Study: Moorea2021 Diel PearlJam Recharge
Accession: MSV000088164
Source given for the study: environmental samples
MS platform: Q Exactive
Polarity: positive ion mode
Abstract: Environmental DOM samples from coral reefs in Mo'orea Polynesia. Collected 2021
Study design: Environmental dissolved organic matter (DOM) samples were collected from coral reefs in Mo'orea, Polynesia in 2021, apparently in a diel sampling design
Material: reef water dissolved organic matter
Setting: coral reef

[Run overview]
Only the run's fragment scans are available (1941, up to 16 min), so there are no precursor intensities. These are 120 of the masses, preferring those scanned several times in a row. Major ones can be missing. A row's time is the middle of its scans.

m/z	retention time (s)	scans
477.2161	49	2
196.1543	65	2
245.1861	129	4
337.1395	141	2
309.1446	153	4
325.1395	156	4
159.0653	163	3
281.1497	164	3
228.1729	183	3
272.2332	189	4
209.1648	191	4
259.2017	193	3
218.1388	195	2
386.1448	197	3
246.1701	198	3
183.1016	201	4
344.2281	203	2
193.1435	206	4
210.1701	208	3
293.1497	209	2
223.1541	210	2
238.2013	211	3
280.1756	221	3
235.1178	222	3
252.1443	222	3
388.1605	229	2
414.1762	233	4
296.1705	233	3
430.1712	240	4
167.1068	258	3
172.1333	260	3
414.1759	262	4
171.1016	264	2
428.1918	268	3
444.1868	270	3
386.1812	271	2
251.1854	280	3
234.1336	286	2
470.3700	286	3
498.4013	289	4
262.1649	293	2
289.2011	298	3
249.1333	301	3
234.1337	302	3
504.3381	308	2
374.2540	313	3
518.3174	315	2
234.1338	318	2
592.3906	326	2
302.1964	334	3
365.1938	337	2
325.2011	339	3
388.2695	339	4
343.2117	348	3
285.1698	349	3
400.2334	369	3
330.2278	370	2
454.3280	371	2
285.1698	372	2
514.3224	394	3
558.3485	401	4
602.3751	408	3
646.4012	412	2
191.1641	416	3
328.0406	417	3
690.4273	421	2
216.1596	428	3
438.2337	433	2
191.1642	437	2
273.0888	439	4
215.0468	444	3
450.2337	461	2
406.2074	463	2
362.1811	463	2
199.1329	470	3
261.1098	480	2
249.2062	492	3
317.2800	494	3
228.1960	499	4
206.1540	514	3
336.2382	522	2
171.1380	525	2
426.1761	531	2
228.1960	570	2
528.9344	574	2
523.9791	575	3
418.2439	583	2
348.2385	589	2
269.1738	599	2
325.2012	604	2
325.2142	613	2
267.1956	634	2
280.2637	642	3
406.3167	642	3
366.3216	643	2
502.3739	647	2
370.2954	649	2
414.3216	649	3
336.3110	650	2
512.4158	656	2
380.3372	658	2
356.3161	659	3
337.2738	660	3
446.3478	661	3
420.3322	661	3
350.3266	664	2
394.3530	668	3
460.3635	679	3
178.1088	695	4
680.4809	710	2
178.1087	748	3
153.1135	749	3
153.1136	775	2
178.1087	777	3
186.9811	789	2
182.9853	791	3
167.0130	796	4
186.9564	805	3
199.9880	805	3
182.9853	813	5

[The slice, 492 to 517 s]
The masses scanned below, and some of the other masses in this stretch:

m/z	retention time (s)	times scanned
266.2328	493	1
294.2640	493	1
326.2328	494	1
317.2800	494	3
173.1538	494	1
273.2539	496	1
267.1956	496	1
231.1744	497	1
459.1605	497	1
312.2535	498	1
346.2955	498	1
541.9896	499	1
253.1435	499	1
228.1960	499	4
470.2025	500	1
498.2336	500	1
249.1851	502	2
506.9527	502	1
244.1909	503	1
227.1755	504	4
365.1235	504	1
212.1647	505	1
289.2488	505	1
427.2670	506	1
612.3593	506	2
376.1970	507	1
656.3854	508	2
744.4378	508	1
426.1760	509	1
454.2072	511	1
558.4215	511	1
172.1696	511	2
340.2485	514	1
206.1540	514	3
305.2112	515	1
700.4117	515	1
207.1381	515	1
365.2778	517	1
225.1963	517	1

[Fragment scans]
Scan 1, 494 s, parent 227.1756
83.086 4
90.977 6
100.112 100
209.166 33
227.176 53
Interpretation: The ion is C12H23N2O2+. Confidence 1.00.
Assigned peaks: m/z 83.086 C6H11+ loss of C6H12N2O2; m/z 100.112 C6H14N+ loss of C6H9NO2; m/z 209.166 C12H21N2O+ loss of H2O; m/z 227.176 C12H23N2O2+ (precursor)

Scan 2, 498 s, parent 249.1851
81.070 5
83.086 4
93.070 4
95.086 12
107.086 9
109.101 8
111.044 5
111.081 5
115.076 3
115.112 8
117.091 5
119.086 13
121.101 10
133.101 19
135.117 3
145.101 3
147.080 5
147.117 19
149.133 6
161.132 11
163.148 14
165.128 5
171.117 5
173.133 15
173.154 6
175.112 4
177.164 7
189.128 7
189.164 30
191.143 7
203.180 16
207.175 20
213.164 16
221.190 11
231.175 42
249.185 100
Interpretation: The ion is C16H25O2+. Confidence 1.00. Class: Prenol lipids.
Assigned peaks: m/z 81.070 C6H9+ loss of C10H16O2; m/z 83.086 C6H11+ loss of C10H14O2; m/z 93.070 C7H9+ loss of C9H16O2; m/z 95.086 C7H11+ loss of C9H14O2; m/z 107.086 C8H11+ loss of C8H14O2; m/z 109.101 C8H13+ loss of C8H12O2; m/z 111.044 C6H7O2+ loss of C10H18; m/z 111.081 C7H11O+ loss of C9H14O; m/z 115.076 C6H11O2+ loss of C10H14; m/z 115.112 C7H15O+ loss of C9H10O; m/z 117.091 C6H13O2+ loss of C10H12; m/z 119.086 C9H11+ loss of C7H14O2; m/z 121.101 C9H13+ loss of C7H12O2; m/z 133.101 C10H13+ loss of C6H12O2; m/z 135.117 C10H15+ loss of C6H10O2; m/z 145.101 C11H13+ loss of C5H12O2; m/z 147.080 C10H11O+ loss of C6H14O; m/z 147.117 C11H15+ loss of C5H10O2; m/z 149.133 C11H17+ loss of C5H8O2; m/z 161.132 C12H17+ loss of C4H8O2; m/z 163.148 C12H19+ loss of C4H6O2; m/z 165.128 C11H17O+ loss of C5H8O; m/z 171.117 C13H15+; m/z 173.133 C13H17+ loss of C3H8O2; m/z 173.154 C10H21O2+ loss of C6H4; m/z 175.112 C12H15O+ loss of C4H10O; m/z 177.164 C13H21+ loss of C3H4O2; m/z 189.128 C13H17O+ loss of C3H8O; m/z 189.164 C14H21+ loss of C2H4O2; m/z 191.143 C13H19O+ loss of C3H6O; m/z 203.180 C15H23+ loss of CH2O2; m/z 207.175 C14H23O+ loss of C2H2O; m/z 213.164 C16H21+ loss of 2 H2O; m/z 221.190 C15H25O+ loss of CO; m/z 231.175 C16H23O+ loss of H2O; m/z 249.185 C16H25O2+ (precursor)

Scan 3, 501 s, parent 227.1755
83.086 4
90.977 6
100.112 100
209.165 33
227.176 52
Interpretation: The ion is C12H23N2O2+. Confidence 1.00.
Assigned peaks: m/z 83.086 C6H11+ loss of C6H12N2O2; m/z 100.112 C6H14N+ loss of C6H9NO2; m/z 209.165 C12H21N2O+ loss of H2O; m/z 227.176 C12H23N2O2+ (precursor)

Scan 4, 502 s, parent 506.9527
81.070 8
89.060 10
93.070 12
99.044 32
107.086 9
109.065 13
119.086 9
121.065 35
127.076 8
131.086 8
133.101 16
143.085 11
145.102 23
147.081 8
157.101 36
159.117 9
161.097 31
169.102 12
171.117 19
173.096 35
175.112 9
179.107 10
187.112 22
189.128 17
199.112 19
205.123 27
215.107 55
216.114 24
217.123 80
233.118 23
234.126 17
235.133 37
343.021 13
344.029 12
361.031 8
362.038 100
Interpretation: By mass alone: 171.117 C13H15+, 169.102 C13H13+, 159.117 C12H15+, 157.101 C12H13+, 145.102 C11H13+, 143.085 C11H11+, 133.101 C10H13+, 131.086 C10H11+, 127.076 C7H11O2+, 121.065 C8H9O+, 119.086 C9H11+, 109.065 C7H9O+, 107.086 C8H11+, 99.044 C5H7O2+, 93.070 C7H9+, 89.060 C4H9O2+, 81.070 C6H9+.

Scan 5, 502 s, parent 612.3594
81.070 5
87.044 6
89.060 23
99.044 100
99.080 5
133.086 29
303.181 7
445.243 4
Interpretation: Likely formula C28H50O13 ([M+NH4]+, ion C28H54NO13+). Confidence 0.98.
Assigned peaks: m/z 81.070 C6H9+; m/z 87.044 C4H7O2+; m/z 89.060 C4H9O2+; m/z 99.044 C5H7O2+; m/z 99.080 C6H11O+; m/z 133.086 C6H13O3+; m/z 303.181 C15H27O6+

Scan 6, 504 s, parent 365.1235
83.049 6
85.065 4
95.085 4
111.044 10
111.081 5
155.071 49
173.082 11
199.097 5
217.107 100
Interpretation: Likely formula C18H20O8 ([M+H]+, ion C18H21O8+). Confidence 0.72.
Assigned peaks: m/z 83.049 C5H7O+; m/z 85.065 C5H9O+; m/z 95.085 C7H11+; m/z 111.044 C6H7O2+; m/z 111.081 C7H11O+; m/z 155.071 C8H11O3+; m/z 173.082 C8H13O4+ loss of C10H8O4; m/z 199.097 C10H15O4+ loss of C8H6O4; m/z 217.107 C10H17O5+ loss of C8H4O3
Structure candidates for C18H20O8 [M+H]+, most likely first: O=C1CCCCC(=O)OCCOC(=O)c2cccc(c2)C(=O)OCCO1, p=18%; O=C1CCCCC(=O)OCCOC(=O)c2ccccc2C(=O)OCCO1 (in silico), p=7%; not listed, p=75%

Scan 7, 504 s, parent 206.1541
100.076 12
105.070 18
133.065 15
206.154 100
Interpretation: Likely formula C13H19NO ([M+H]+, ion C13H20NO+). Confidence 0.94. Class: Benzene and substituted derivatives.
Assigned peaks: m/z 100.076 C5H10NO+ loss of C8H10; m/z 105.070 C8H9+ loss of C5H11NO; m/z 133.065 C9H9O+ loss of C4H11N; m/z 206.154 C13H20NO+ (precursor)

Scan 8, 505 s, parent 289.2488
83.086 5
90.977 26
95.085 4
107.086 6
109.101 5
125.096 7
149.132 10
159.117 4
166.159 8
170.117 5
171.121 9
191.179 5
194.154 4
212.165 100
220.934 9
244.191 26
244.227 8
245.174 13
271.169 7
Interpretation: Ion formula probably C15H33N2O3+. Confidence 0.76.
Assigned peaks: m/z 83.086 C6H11+; m/z 95.085 C7H11+; m/z 107.086 C8H11+; m/z 109.101 C8H13+; m/z 125.096 C8H13O+; m/z 149.132 C11H17+; m/z 191.179 C14H23+; m/z 194.154 C12H20NO+; m/z 212.165 C12H22NO2+; m/z 244.191 C13H26NO3+ loss of C2H7N; m/z 244.227 C14H30NO2+ loss of CH3NO

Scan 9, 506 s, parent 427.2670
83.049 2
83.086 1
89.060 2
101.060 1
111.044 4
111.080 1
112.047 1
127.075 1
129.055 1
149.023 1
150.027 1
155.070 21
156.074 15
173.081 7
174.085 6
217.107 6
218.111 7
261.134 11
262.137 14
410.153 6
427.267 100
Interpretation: By mass alone: 173.081 C8H13O4+, 155.070 C8H11O3+, 129.055 C6H9O3+, 127.075 C7H11O2+, 111.044 C6H7O2+, 101.060 C5H9O2+, 89.060 C4H9O2+, 83.049 C5H7O+.

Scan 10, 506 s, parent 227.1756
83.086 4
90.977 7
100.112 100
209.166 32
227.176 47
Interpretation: The ion is C12H23N2O2+. Confidence 1.00.
Assigned peaks: m/z 83.086 C6H11+ loss of C6H12N2O2; m/z 100.112 C6H14N+ loss of C6H9NO2; m/z 209.166 C12H21N2O+ loss of H2O; m/z 227.176 C12H23N2O2+ (precursor)

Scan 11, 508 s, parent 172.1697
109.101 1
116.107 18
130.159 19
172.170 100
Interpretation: Likely formula C10H21NO ([M+H]+, ion C10H22NO+). Confidence 0.98. Class: Carboxylic acids and derivatives.
Assigned peaks: m/z 109.101 C8H13+; m/z 116.107 C6H14NO+ loss of C4H8; m/z 130.159 C8H20N+ loss of C2H2O; m/z 172.170 C10H22NO+ (precursor)
Structure candidates for C10H21NO [M+H]+, most likely first: N,N-Dibutylacetamide, CCCCN(CCCC)C(C)=O, p=17%; not listed, p=83%

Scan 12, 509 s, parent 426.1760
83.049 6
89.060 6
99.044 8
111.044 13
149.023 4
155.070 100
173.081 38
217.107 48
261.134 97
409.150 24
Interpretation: Likely formula C20H24O9 ([M+NH4]+, ion C20H28NO9+). Confidence 0.99. Class: Carboxylic acids and derivatives.
Assigned peaks: m/z 83.049 C5H7O+; m/z 89.060 C4H9O2+; m/z 99.044 C5H7O2+; m/z 111.044 C6H7O2+; m/z 149.023 C8H5O3+; m/z 155.070 C8H11O3+; m/z 173.081 C8H13O4+; m/z 217.107 C10H17O5+; m/z 261.134 C12H21O6+ loss of C8H7NO3; m/z 409.150 C20H25O9+ loss of NH3
Structure candidates for C20H24O9 [M+NH4]+, most likely first: O=C1CCCCC(=O)OCCOC(=O)c2ccccc2C(=O)OCCOCCO1, p=42%; O=C1CCCCC(=O)OCCOC(=O)c2cccc(c2)C(=O)OCCOCCO1, p=12%; not listed, p=46%

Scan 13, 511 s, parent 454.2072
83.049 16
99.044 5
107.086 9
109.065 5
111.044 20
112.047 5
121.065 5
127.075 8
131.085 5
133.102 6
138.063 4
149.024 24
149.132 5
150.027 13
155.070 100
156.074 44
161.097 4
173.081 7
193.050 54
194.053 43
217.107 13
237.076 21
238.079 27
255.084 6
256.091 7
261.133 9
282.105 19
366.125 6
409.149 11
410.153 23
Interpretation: Neutral losses: C2H7N to 409.149. By mass alone: 173.081 C8H13O4+, 155.070 C8H11O3+, 133.102 C10H13+, 127.075 C7H11O2+, 111.044 C6H7O2+, 109.065 C7H9O+, 107.086 C8H11+, 83.049 C5H7O+.

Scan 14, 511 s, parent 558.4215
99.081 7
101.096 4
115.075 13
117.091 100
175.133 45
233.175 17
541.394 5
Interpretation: [M+NH4]+ of C27H56O10; best candidate, uncertain: PPG (9), CC(O)COC(C)COC(C)COC(C)COC(C)COC(C)COC(C)COC(C)COC(C)CO. Confidence 0.67. Class: Organooxygen compounds.
Assigned peaks: m/z 99.081 C6H11O+; m/z 101.096 C6H13O+; m/z 115.075 C6H11O2+; m/z 117.091 C6H13O2+; m/z 175.133 C9H19O3+; m/z 233.175 C12H25O4+; m/z 541.394 C27H57O10+ loss of NH3
Structure candidates for C27H56O10 [M+NH4]+, most likely first: PPG (9), CC(O)COC(C)COC(C)COC(C)COC(C)COC(C)COC(C)COC(C)COC(C)CO, p=67%; not listed, p=33%

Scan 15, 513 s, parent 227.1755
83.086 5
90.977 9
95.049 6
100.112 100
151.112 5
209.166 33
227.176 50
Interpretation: The ion is C12H23N2O2+. Confidence 1.00.
Assigned peaks: m/z 83.086 C6H11+ loss of C6H12N2O2; m/z 95.049 C6H7O+ loss of C6H16N2O; m/z 100.112 C6H14N+ loss of C6H9NO2; m/z 151.112 C10H15O+ loss of C2H8N2O; m/z 209.166 C12H21N2O+ loss of H2O; m/z 227.176 C12H23N2O2+ (precursor)

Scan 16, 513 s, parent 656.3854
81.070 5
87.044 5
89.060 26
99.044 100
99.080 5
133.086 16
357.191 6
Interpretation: Likely formula C30H54O14 ([M+NH4]+, ion C30H58NO14+). Confidence 0.99.
Assigned peaks: m/z 81.070 C6H9+; m/z 87.044 C4H7O2+; m/z 89.060 C4H9O2+; m/z 99.044 C5H7O2+; m/z 99.080 C6H11O+; m/z 133.086 C6H13O3+; m/z 357.191 C18H29O7+

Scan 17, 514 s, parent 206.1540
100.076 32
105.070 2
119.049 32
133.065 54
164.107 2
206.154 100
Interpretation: Likely formula C13H19NO ([M+H]+, ion C13H20NO+). Confidence 0.98.
Assigned peaks: m/z 100.076 C5H10NO+ loss of C8H10; m/z 105.070 C8H9+ loss of C5H11NO; m/z 119.049 C8H7O+ loss of C5H13N; m/z 133.065 C9H9O+ loss of C4H11N; m/z 164.107 C10H14NO+ loss of C3H6; m/z 206.154 C13H20NO+ (precursor)

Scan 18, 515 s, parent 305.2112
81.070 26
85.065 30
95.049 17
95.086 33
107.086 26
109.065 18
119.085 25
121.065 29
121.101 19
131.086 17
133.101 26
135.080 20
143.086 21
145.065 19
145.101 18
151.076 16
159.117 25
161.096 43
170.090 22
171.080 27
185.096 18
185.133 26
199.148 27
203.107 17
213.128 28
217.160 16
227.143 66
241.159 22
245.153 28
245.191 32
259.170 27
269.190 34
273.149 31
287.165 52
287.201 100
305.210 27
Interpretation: Likely formula C19H28O3 ([M+H]+, ion C19H29O3+). Confidence 0.84.
Assigned peaks: m/z 81.070 C6H9+; m/z 85.065 C5H9O+; m/z 95.049 C6H7O+; m/z 95.086 C7H11+; m/z 107.086 C8H11+ loss of C11H18O3; m/z 109.065 C7H9O+ loss of C12H20O2; m/z 119.085 C9H11+ loss of C10H18O3; m/z 121.065 C8H9O+ loss of C11H20O2; m/z 121.101 C9H13+ loss of C10H16O3; m/z 131.086 C10H11+ loss of C9H18O3; m/z 133.101 C10H13+ loss of C9H16O3; m/z 135.080 C9H11O+ loss of C10H18O2; m/z 143.086 C11H11+ loss of C8H18O3; m/z 145.065 C10H9O+ loss of C9H20O2; m/z 145.101 C11H13+ loss of C8H16O3; m/z 151.076 C9H11O2+ loss of C10H18O; m/z 159.117 C12H15+ loss of C7H14O3; m/z 161.096 C11H13O+ loss of C8H16O2; m/z 185.133 C14H17+ loss of C5H12O3; m/z 199.148 C15H19+ loss of C4H10O3; m/z 203.107 C13H15O2+ loss of C6H14O; m/z 227.143 C16H19O+; m/z 241.159 C17H21O+; m/z 245.153 C16H21O2+ loss of C3H8O; m/z 245.191 C17H25O+ loss of C2H4O2; m/z 259.170 C17H23O2+ loss of C2H6O; m/z 269.190 C19H25O+ loss of 2 H2O; m/z 287.201 C19H27O2+ loss of H2O; m/z 305.210 C19H29O3+ (precursor)
Structure candidates for C19H28O3 [M+H]+, most likely first: 11-Ketoandrosterone, CC12CC(=O)C3C(CCC4CC(O)CCC43C)C1CCC2=O, p=13%; CC1=CCCC2(C)OC2CC2C(=O)C=C(C(C)C)C2(O)CC1, p=5%; C=C1CC2OC(C3C(C(C)C)CCC(=C)C23)C2(O)CCC1O2, p=4%; not listed, p=78%

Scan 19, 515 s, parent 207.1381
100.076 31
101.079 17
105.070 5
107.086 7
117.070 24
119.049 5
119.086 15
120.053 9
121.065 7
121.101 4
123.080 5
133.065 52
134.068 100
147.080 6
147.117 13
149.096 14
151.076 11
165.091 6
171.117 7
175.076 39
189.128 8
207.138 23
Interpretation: Likely formula C13H18O2 ([M+H]+, ion C13H19O2+).

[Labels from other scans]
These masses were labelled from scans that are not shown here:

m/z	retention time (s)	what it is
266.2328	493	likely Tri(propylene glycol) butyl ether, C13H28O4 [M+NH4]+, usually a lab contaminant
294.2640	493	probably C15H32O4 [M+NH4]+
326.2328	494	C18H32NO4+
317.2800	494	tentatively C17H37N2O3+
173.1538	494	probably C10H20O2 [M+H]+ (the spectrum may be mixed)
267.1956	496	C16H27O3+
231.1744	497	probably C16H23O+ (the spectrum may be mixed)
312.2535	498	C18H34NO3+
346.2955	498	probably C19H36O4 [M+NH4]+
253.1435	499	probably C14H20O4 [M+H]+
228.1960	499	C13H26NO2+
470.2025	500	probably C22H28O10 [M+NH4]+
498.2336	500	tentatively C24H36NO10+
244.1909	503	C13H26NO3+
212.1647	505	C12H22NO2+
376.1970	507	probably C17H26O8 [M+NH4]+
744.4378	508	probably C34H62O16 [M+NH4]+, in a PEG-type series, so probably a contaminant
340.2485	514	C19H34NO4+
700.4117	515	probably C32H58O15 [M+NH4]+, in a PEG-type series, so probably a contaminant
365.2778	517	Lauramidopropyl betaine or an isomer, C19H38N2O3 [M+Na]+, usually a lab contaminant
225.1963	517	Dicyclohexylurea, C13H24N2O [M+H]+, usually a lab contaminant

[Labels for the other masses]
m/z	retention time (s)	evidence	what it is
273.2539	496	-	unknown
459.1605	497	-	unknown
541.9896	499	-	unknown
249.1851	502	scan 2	C16H25O2+
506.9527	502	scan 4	unknown
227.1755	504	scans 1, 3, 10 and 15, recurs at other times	C12H23N2O2+ (perhaps background, or a peak's tail)
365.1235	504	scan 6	probably C18H20O8 [M+H]+
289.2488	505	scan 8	tentatively C15H33N2O3+
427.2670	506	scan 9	unknown
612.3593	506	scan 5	probably C28H50O13 [M+NH4]+, in a PEG-type series, so probably a contaminant
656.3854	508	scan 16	probably C30H54O14 [M+NH4]+, in a PEG-type series, so probably a contaminant
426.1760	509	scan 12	probably C20H24O9 [M+NH4]+
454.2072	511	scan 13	unknown
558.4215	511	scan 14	tentatively PPG (9), C27H56O10 [M+NH4]+, usually a lab contaminant
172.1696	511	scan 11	probably C10H21NO [M+H]+
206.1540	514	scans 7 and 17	probably C13H19NO [M+H]+
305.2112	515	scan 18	probably C19H28O3 [M+H]+
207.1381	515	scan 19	probably C13H18O2 [M+H]+